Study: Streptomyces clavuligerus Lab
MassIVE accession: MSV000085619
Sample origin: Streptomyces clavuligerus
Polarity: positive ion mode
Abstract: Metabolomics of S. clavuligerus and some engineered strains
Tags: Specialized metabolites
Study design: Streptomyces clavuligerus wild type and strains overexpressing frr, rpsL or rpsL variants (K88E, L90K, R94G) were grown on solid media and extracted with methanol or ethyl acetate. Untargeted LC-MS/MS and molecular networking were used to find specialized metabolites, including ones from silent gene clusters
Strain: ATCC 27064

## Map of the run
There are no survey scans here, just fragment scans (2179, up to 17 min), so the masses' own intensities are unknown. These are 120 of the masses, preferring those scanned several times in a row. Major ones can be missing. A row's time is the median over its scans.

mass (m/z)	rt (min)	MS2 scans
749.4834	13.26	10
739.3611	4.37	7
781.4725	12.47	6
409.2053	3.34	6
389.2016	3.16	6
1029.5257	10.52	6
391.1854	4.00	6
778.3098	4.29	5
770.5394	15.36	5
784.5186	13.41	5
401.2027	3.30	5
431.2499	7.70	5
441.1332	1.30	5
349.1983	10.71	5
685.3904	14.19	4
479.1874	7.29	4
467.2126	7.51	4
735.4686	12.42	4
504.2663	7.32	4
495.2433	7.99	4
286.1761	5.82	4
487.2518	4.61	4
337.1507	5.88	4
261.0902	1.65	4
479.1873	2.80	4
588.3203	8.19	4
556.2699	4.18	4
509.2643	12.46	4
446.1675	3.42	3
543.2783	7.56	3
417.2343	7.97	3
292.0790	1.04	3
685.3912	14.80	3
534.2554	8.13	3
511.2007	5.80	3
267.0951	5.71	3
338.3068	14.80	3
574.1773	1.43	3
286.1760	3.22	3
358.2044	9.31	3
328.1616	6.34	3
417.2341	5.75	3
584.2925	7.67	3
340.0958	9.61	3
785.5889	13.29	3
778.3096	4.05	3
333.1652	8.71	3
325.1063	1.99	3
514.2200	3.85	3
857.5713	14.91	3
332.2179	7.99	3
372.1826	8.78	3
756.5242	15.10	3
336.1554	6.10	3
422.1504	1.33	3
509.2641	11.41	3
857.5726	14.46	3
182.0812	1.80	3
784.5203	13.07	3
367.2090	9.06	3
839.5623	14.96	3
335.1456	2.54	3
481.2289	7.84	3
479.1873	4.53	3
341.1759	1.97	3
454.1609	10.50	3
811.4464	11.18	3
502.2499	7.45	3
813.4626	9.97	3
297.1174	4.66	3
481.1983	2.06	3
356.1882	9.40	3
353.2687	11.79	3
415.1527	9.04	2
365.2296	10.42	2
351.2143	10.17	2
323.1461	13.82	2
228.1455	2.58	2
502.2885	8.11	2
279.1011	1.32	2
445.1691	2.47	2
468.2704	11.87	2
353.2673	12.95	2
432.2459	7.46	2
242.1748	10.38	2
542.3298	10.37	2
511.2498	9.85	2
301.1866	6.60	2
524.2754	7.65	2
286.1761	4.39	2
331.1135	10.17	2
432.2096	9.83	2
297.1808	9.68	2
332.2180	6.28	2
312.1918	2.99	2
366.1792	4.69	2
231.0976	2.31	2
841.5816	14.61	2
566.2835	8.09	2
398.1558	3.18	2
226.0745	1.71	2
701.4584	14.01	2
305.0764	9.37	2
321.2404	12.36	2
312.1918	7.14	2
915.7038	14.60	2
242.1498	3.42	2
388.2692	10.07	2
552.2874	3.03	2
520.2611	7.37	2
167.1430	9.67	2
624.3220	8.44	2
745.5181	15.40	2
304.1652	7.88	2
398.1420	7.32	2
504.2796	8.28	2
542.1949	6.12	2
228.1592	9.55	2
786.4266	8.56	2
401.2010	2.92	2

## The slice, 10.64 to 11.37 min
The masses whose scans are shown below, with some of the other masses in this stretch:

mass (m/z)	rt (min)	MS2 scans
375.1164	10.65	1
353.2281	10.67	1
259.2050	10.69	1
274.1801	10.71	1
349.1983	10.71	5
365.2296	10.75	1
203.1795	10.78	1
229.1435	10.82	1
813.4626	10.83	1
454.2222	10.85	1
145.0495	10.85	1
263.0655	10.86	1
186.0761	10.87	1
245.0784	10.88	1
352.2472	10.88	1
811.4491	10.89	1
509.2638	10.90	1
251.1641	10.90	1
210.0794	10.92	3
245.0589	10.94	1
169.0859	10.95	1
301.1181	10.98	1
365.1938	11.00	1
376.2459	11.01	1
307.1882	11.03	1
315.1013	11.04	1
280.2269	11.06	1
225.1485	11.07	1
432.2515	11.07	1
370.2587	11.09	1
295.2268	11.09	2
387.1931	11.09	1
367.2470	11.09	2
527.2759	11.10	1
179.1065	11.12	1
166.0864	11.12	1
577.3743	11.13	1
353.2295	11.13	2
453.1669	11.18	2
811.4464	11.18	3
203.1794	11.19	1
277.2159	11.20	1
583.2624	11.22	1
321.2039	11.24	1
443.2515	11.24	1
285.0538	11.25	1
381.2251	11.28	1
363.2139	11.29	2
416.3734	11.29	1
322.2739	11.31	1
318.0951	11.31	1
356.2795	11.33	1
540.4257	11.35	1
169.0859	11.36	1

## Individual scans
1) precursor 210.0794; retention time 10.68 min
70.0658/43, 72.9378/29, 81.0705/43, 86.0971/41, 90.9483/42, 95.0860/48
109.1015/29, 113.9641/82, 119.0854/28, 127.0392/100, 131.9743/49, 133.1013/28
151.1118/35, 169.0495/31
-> Ion formula probably C7H16NO4S+. This spectrum alone may not be enough to confirm it.

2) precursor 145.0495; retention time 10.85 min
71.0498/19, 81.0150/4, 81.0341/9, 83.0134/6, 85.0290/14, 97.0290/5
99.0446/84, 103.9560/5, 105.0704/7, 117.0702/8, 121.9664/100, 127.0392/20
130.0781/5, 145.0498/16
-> Ion formula C6H9O4+; adduct and structure open. (p = 1.00).
Assigned peaks:
  145.0498 = C6H9O4+ (precursor)
  127.0392 = C6H7O3+ (H2O lost)
  99.0446 = C5H7O2+ (CH2O2 lost)
  97.0290 = C5H5O2+ (CH4O2 lost)
  85.0290 = C4H5O2+ (C2H4O2 lost)
  83.0134 = C4H3O2+ (C2H6O2 lost)
  81.0341 = C5H5O+ (CH2O2 + H2O lost)
  71.0498 = C4H7O+ (C2H2O3 lost)

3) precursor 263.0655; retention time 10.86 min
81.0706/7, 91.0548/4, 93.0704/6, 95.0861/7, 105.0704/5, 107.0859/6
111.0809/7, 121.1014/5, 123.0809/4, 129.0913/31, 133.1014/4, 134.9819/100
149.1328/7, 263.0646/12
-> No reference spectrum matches. Tentative formulas, best first: C8H17NaO6P+, score 0.37. Low-mass fragments fit 111.0809 C7H11O+, 93.0704 C7H9+.

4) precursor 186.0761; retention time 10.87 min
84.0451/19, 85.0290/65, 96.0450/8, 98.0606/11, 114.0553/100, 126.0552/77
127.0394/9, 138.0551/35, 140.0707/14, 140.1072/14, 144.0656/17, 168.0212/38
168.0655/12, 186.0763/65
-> Ion formula C8H12NO4+; adduct and structure open. (p = 1.00).
Assigned peaks:
  186.0763 = C8H12NO4+ (precursor)
  168.0655 = C8H10NO3+ (H2O lost)
  144.0656 = C6H10NO3+ (C2H2O lost)
  140.0707 = C7H10NO2+ (CH2O2 lost)
  138.0551 = C7H8NO2+ (CH4O2 lost)
  127.0394 = C6H7O3+ (C2H5NO lost)
  126.0552 = C6H8NO2+ (C2H4O2 lost)
  114.0553 = C5H8NO2+ (C3H4O2 lost)
  98.0606 = C5H8NO+ (C3H4O3 lost)
  96.0450 = C5H6NO+ (C3H6O3 lost)
  85.0290 = C4H5O2+ (C4H7NO2 lost)
  84.0451 = C4H6NO+ (C4H6O3 lost)

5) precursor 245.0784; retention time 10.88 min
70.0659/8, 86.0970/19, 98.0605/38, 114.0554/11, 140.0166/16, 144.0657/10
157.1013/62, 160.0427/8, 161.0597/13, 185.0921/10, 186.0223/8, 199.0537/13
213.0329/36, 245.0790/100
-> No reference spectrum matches. No confident formula. Low-mass fragments fit 144.0657 C6H10NO3+, 114.0554 C5H8NO2+, 98.0605 C5H8NO+, 86.0970 C5H12N+. Commonly read as 86.0970 (leucine or isoleucine immonium), though other structures fit.

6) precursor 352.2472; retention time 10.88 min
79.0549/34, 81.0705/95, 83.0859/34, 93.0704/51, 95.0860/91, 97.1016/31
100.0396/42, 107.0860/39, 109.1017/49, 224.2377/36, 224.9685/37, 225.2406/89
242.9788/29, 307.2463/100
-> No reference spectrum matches. No confident formula. Low-mass fragments fit 109.1017 C8H13+, 107.0860 C8H11+, 100.0396 C4H6NO2+, 97.1016 C7H13+, 95.0860 C7H11+, 93.0704 C7H9+, 83.0859 C6H11+, 81.0705 C6H9+, 79.0549 C6H7+.

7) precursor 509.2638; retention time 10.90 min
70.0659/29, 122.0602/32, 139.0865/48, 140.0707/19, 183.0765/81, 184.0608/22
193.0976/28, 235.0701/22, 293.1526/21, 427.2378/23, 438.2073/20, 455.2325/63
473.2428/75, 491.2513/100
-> C29H37N2O6+; most likely C29H36N2O6 as [M+H]+. No structure assigned. (p = 0.94).
Assigned peaks:
  455.2325 = C29H31N2O3+ (3 H2O lost)
  438.2073 = C29H28NO3+
  427.2378 = C28H31N2O2+
  193.0976 = C10H13N2O2+
  184.0608 = C8H10NO4+
  183.0765 = C8H11N2O3+
  140.0707 = C7H10NO2+
  139.0865 = C7H11N2O+
  122.0602 = C7H8NO+
  70.0659 = C4H8N+

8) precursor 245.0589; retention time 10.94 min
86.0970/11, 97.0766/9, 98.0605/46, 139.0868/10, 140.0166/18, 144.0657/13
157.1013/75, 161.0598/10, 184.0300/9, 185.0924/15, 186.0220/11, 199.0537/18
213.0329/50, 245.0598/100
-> Ion formula probably C9H13N2O4S+. (p = 0.59).
Assigned peaks:
  245.0598 = C9H13N2O4S+ (precursor)
  213.0329 = C8H9N2O3S+ (CH4O lost)
  199.0537 = C8H11N2O2S+ (CH2O2 lost)
  186.0220 = C7H8NO3S+ (C2H5NO lost)
  185.0924 = C8H13N2O3+ (COS lost)
  184.0300 = C7H8N2O2S+•
  144.0657 = C6H10NO3+ (C3H3NOS lost)
  140.0166 = C6H6NOS+ (C3H7NO3 lost)
  139.0868 = C7H11N2O+ (C2H2O3S lost)
  98.0605 = C5H8NO+ (C4H5NO3S lost)
  97.0766 = C5H9N2+ (C4H4O4S lost)

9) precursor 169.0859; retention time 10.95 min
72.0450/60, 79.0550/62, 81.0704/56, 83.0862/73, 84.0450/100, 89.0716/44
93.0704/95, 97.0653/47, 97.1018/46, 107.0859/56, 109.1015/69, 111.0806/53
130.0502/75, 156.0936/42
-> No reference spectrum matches. No confident formula. Precursor loses C3H2O3 to 83.0862. Low-mass fragments fit 111.0806 C7H11O+, 109.1015 C8H13+, 107.0859 C8H11+, 97.1018 C7H13+, 97.0653 C6H9O+, 93.0704 C7H9+, 89.0716 C3H9N2O+, 83.0862 C6H11+, 81.0704 C6H9+.

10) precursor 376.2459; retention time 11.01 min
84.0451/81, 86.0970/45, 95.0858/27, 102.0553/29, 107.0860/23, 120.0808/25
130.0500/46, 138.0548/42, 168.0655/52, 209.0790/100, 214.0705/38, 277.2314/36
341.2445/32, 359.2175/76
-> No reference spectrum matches. No confident formula. Low-mass fragments fit 168.0655 C8H10NO3+, 138.0548 C7H8NO2+, 130.0500 C5H8NO3+, 120.0808 C8H10N+, 107.0860 C8H11+, 102.0553 C4H8NO2+, 95.0858 C7H11+, 86.0970 C5H12N+, 84.0451 C4H6NO+. Commonly read as 120.0808 (phenylalanine immonium), 86.0970 (leucine or isoleucine immonium), 84.0451 (glutamate or glutamine fragment), though other structures fit.

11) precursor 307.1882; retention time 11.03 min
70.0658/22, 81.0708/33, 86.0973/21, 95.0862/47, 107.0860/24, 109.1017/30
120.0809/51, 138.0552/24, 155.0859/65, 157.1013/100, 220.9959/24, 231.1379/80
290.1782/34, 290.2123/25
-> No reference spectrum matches. No confident formula. Low-mass fragments fit 120.0809 C8H10N+, 109.1017 C8H13+, 107.0860 C8H11+, 95.0862 C7H11+, 70.0658 C4H8N+. Commonly read as 120.0809 (phenylalanine immonium), 70.0658 (proline immonium), though other structures fit.

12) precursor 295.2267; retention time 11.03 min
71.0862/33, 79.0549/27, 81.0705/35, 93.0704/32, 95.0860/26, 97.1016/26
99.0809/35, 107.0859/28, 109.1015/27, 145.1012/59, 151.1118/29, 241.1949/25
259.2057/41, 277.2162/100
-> Ion formula C18H31O3+; adduct and structure open. (p = 1.00).
Assigned peaks:
  277.2162 = C18H29O2+ (H2O lost)
  259.2057 = C18H27O+ (2 H2O lost)
  241.1949 = C18H25+ (3 H2O lost)
  151.1118 = C10H15O+ (C8H16O2 lost)
  145.1012 = C11H13+
  109.1015 = C8H13+ (C10H18O3 lost)
  107.0859 = C8H11+ (C10H20O3 lost)
  99.0809 = C6H11O+ (C12H20O2 lost)
  97.1016 = C7H13+ (C11H18O3 lost)
  95.0860 = C7H11+
  93.0704 = C7H9+
  81.0705 = C6H9+
  79.0549 = C6H7+
  71.0862 = C5H11+

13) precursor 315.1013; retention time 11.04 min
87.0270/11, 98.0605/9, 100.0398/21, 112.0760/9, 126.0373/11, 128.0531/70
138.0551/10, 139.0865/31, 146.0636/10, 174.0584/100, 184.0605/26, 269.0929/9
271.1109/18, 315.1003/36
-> Ion formula probably C13H19N2O5S+. (p = 0.77).
Assigned peaks:
  315.1003 = C13H19N2O5S+ (precursor)
  271.1109 = C12H19N2O3S+ (CO2 lost)
  184.0605 = C8H10NO4+ (C5H9NOS lost)
  174.0584 = C7H12NO2S+ (C6H7NO3 lost)
  146.0636 = C6H12NOS+ (C7H7NO4 lost)
  139.0865 = C7H11N2O+ (C6H8O4S lost)
  138.0551 = C7H8NO2+ (C6H11NO3S lost)
  128.0531 = C6H10NS+ (C7H9NO5 lost)
  126.0373 = C6H8NS+ (C7H11NO5 lost)
  112.0760 = C6H10NO+
  100.0398 = C4H6NO2+
  98.0605 = C5H8NO+
  87.0270 = C4H7S+

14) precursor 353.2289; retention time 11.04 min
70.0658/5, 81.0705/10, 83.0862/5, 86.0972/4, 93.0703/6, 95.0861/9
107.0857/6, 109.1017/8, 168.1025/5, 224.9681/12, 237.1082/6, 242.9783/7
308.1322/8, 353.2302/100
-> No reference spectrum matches. No confident formula. Low-mass fragments fit 109.1017 C8H13+, 107.0857 C8H11+, 95.0861 C7H11+, 93.0703 C7H9+, 83.0862 C6H11+, 81.0705 C6H9+.

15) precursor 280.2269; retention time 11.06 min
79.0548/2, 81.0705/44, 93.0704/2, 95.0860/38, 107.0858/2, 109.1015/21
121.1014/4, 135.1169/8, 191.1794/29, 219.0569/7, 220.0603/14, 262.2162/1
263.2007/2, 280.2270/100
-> Ion formula C17H30NO2+; adduct and structure open. (p = 0.99).
Assigned peaks:
  280.2270 = C17H30NO2+ (precursor)
  263.2007 = C17H27O2+ (NH3 lost)
  191.1794 = C14H23+ (C3H7NO2 lost)
  135.1169 = C10H15+ (C7H15NO2 lost)
  121.1014 = C9H13+ (C8H17NO2 lost)
  109.1015 = C8H13+ (C9H17NO2 lost)
  107.0858 = C8H11+ (C9H19NO2 lost)
  95.0860 = C7H11+ (C10H19NO2 lost)
  81.0705 = C6H9+ (C11H21NO2 lost)
  79.0548 = C6H7+

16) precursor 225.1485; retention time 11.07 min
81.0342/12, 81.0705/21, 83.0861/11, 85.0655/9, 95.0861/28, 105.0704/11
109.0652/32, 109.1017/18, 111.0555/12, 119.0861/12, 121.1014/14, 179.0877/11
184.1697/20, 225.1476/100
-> Level 4: C13H21O3+.
Assigned peaks:
  225.1476 = C13H21O3+ (precursor)
  121.1014 = C9H13+ (C4H8O3 lost)
  119.0861 = C9H11+ (C4H10O3 lost)
  109.1017 = C8H13+ (C5H8O3 lost)
  109.0652 = C7H9O+ (C6H12O2 lost)
  105.0704 = C8H9+ (C5H12O3 lost)
  95.0861 = C7H11+ (C6H10O3 lost)
  85.0655 = C5H9O+ (C8H12O2 lost)
  83.0861 = C6H11+ (C7H10O3 lost)
  81.0705 = C6H9+ (C7H12O3 lost)
  81.0342 = C5H5O+ (C8H16O2 lost)

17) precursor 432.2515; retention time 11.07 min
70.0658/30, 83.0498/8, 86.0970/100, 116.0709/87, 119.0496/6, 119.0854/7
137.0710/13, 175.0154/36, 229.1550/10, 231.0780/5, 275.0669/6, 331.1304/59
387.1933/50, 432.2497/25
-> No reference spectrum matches. No confident formula. Precursor loses C2H7N to 387.1933. Low-mass fragments fit 137.0710 C7H9N2O+, 119.0854 C9H11+, 116.0709 C5H10NO2+, 86.0970 C5H12N+, 83.0498 C5H7O+. Commonly read as 86.0970 (leucine or isoleucine immonium), though other structures fit.

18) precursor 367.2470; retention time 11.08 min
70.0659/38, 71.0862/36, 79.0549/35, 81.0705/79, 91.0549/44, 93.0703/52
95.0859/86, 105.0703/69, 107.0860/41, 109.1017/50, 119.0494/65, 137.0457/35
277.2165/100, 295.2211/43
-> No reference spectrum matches. No confident formula. Low-mass fragments fit 137.0457 C5H5N4O+, 109.1017 C8H13+, 107.0860 C8H11+, 105.0703 C8H9+, 95.0859 C7H11+, 93.0703 C7H9+, 91.0549 C7H7+, 81.0705 C6H9+, 79.0549 C6H7+. Commonly read as 91.0549 (benzyl or tropylium), though other structures fit.

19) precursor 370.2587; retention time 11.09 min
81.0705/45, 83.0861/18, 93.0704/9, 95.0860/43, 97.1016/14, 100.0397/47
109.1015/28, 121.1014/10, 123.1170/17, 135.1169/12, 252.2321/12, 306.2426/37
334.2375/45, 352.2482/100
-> C20H36NO5+; most likely C20H35NO5 as [M+H]+. No structure assigned. (p = 0.80).
Assigned peaks:
  352.2482 = C20H34NO4+ (H2O lost)
  334.2375 = C20H32NO3+ (2 H2O lost)
  306.2426 = C19H32NO2+ (CH2O2 + H2O lost)
  252.2321 = C16H30NO+ (C4H6O4 lost)
  135.1169 = C10H15+
  123.1170 = C9H15+
  121.1014 = C9H13+
  109.1015 = C8H13+
  100.0397 = C4H6NO2+
  97.1016 = C7H13+
  95.0860 = C7H11+
  93.0704 = C7H9+
  83.0861 = C6H11+
  81.0705 = C6H9+

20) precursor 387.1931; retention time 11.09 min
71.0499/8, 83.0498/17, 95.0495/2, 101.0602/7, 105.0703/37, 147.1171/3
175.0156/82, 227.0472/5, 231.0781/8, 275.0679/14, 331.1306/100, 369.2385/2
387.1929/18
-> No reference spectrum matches. Tentative formulas, best first: C19H32O6P+, score 0.40. Precursor loses C4H8 to 331.1306. Low-mass fragments fit 105.0703 C8H9+, 101.0602 C5H9O2+, 83.0498 C5H7O+.

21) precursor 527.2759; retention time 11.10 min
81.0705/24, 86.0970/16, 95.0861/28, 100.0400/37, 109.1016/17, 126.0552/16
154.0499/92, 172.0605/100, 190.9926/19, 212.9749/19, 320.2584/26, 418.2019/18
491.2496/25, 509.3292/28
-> Ion formula probably C29H39N2O7+. (p = 0.59).
Chance of each structure for C29H38N2O7 [M+H]+:
  10-epi-hydroxymaltophilin, CCC1CC2CC3C4CC=CC(=O)NCCC(O)C5NC(=O)C(=C(O)C=CC4CC(=O)C3C2(O)C1C)C5=O, p=0.21
  other, p=0.79
Assigned peaks:
  418.2019 = C26H28NO4+
  320.2584 = C20H34NO2+
  172.0605 = C7H10NO4+
  154.0499 = C7H8NO3+
  126.0552 = C6H8NO2+
  109.1016 = C8H13+
  100.0400 = C4H6NO2+
  95.0861 = C7H11+
  86.0970 = C5H12N+
  81.0705 = C6H9+

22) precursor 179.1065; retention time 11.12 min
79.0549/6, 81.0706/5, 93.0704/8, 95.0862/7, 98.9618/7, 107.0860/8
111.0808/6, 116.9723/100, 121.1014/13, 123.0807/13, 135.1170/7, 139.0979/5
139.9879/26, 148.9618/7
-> Ion formula C11H15O2+; adduct and structure open. Some main peaks are unassigned, so the spectrum may be mixed.

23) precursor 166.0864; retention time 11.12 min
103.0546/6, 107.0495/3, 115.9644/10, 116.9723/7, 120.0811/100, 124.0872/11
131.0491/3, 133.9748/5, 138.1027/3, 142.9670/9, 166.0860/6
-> C9H12NO2+; most likely C9H11NO2 as [M+H]+. No structure assigned. (p = 0.96).
Chance of each structure for C9H11NO2 [M+H]+:
  Phenylalanine, NC(Cc1ccccc1)C(=O)O, p=0.44
  other, p=0.56
Assigned peaks:
  166.0860 = C9H12NO2+ (precursor)
  120.0811 = C8H10N+ (CH2O2 lost)
  103.0546 = C8H7+ (CH5NO2 lost)

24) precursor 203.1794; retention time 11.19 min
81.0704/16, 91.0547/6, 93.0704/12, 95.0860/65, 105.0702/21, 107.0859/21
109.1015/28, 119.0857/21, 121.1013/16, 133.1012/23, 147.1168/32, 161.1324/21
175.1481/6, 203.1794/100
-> Ion formula C15H23+; adduct and structure open. (p = 1.00).
Assigned peaks:
  203.1794 = C15H23+ (precursor)
  175.1481 = C13H19+ (C2H4 lost)
  161.1324 = C12H17+ (C3H6 lost)
  147.1168 = C11H15+ (C4H8 lost)
  133.1012 = C10H13+ (C5H10 lost)
  121.1013 = C9H13+ (C6H10 lost)
  119.0857 = C9H11+ (C6H12 lost)
  109.1015 = C8H13+ (C7H10 lost)
  107.0859 = C8H11+ (C7H12 lost)
  105.0702 = C8H9+ (C7H14 lost)
  95.0860 = C7H11+ (C8H12 lost)
  93.0704 = C7H9+ (C8H14 lost)
  91.0547 = C7H7+ (C8H16 lost)
  81.0704 = C6H9+ (C9H14 lost)

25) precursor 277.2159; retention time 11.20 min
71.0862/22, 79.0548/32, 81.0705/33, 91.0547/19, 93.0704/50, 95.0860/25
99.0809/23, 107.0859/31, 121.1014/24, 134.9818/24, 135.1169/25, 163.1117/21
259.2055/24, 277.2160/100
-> Ion formula C18H29O2+; adduct and structure open. (p = 1.00).
Assigned peaks:
  277.2160 = C18H29O2+ (precursor)
  259.2055 = C18H27O+ (H2O lost)
  163.1117 = C11H15O+ (C7H14O lost)
  135.1169 = C10H15+ (C8H14O2 lost)
  121.1014 = C9H13+ (C9H16O2 lost)
  107.0859 = C8H11+ (C10H18O2 lost)
  99.0809 = C6H11O+ (C12H18O lost)
  95.0860 = C7H11+ (C11H18O2 lost)
  93.0704 = C7H9+ (C11H20O2 lost)
  91.0547 = C7H7+ (C11H22O2 lost)
  81.0705 = C6H9+ (C12H20O2 lost)
  79.0548 = C6H7+ (C12H22O2 lost)
  71.0862 = C5H11+

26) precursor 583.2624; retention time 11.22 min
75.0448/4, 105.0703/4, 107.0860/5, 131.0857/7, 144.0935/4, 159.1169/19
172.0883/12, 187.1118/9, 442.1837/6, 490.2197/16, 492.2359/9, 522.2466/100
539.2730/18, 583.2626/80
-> Neutral formula C29H40N2O9 ([M+Na]+); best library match Geldanamycin, SMILES C1=CC=C(C)C(=O)Nc2cc(O)c(OC)c(c2O)C=C(C)CC(OC)C(O)C(C)C=C(C)C(OC(N)=O)C1OC.
Assigned peaks:
  583.2626 = C29H40N2NaO9+ (precursor)
  539.2730 = C28H40N2NaO7+ (CO2 lost)
  522.2466 = C28H37NNaO7+ (CH3NO2 lost)
  492.2359 = C27H35NNaO6+ (C2H5NO3 lost)
  490.2197 = C27H33NNaO6+ (C2H7NO3 lost)
  442.1837 = C22H29NNaO7+ (C7H11NO2 lost)
  187.1118 = C13H15O+
  172.0883 = C12H12O+•
  159.1169 = C12H15+
  131.0857 = C10H11+
  107.0860 = C8H11+
  105.0703 = C8H9+
  75.0448 = C3H7O2+

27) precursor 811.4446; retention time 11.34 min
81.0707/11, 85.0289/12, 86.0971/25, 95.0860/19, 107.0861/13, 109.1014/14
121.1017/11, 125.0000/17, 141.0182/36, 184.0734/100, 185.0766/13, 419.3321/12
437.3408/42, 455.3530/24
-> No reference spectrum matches. No confident formula. Low-mass fragments fit 121.1017 C9H13+, 109.1014 C8H13+, 107.0861 C8H11+, 95.0860 C7H11+, 86.0971 C5H12N+, 85.0289 C4H5O2+.

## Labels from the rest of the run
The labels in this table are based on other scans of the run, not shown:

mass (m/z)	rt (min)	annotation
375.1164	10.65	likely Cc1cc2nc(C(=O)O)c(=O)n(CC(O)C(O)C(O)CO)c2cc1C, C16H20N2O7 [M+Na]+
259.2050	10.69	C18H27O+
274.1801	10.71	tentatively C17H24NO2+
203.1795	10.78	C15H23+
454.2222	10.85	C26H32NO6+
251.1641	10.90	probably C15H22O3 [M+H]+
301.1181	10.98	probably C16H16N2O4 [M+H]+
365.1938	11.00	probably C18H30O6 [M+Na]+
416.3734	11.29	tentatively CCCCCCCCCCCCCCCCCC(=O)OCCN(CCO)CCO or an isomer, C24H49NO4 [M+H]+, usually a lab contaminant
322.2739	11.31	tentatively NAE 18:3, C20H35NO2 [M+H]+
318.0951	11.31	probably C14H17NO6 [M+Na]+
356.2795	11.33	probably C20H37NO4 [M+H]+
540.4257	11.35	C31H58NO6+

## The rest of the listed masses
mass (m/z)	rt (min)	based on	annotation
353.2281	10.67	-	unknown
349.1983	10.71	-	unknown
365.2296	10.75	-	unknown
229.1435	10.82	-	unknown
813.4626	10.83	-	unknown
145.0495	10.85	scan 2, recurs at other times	C6H9O4+ (perhaps background, or a peak's tail)
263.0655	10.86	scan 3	unknown
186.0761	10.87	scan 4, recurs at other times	C8H12NO4+ (perhaps background, or a peak's tail)
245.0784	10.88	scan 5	unknown
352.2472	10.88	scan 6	unknown
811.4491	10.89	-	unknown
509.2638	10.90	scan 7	probably C29H36N2O6 [M+H]+
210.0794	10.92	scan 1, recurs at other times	tentatively C7H16NO4S+ (perhaps background, or a peak's tail)
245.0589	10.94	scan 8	tentatively C9H13N2O4S+
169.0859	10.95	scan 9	unknown
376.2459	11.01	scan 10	unknown
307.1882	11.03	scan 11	unknown
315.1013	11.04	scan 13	tentatively C13H19N2O5S+
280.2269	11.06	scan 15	C17H30NO2+
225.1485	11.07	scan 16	C13H21O3+
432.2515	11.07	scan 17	unknown
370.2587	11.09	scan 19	probably C20H35NO5 [M+H]+
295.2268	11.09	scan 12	C18H31O3+
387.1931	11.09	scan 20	unknown
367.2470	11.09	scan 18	unknown
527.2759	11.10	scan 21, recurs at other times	tentatively C29H39N2O7+ (perhaps background, or a peak's tail)
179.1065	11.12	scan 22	probably C11H15O2+ (the spectrum may be mixed)
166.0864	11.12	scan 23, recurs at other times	probably C9H11NO2 [M+H]+ (perhaps background, or a peak's tail)
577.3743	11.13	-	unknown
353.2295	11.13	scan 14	unknown
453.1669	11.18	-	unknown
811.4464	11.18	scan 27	unknown
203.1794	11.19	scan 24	C15H23+
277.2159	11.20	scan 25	C18H29O2+
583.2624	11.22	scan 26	putatively Geldanamycin, C29H40N2O9 [M+Na]+
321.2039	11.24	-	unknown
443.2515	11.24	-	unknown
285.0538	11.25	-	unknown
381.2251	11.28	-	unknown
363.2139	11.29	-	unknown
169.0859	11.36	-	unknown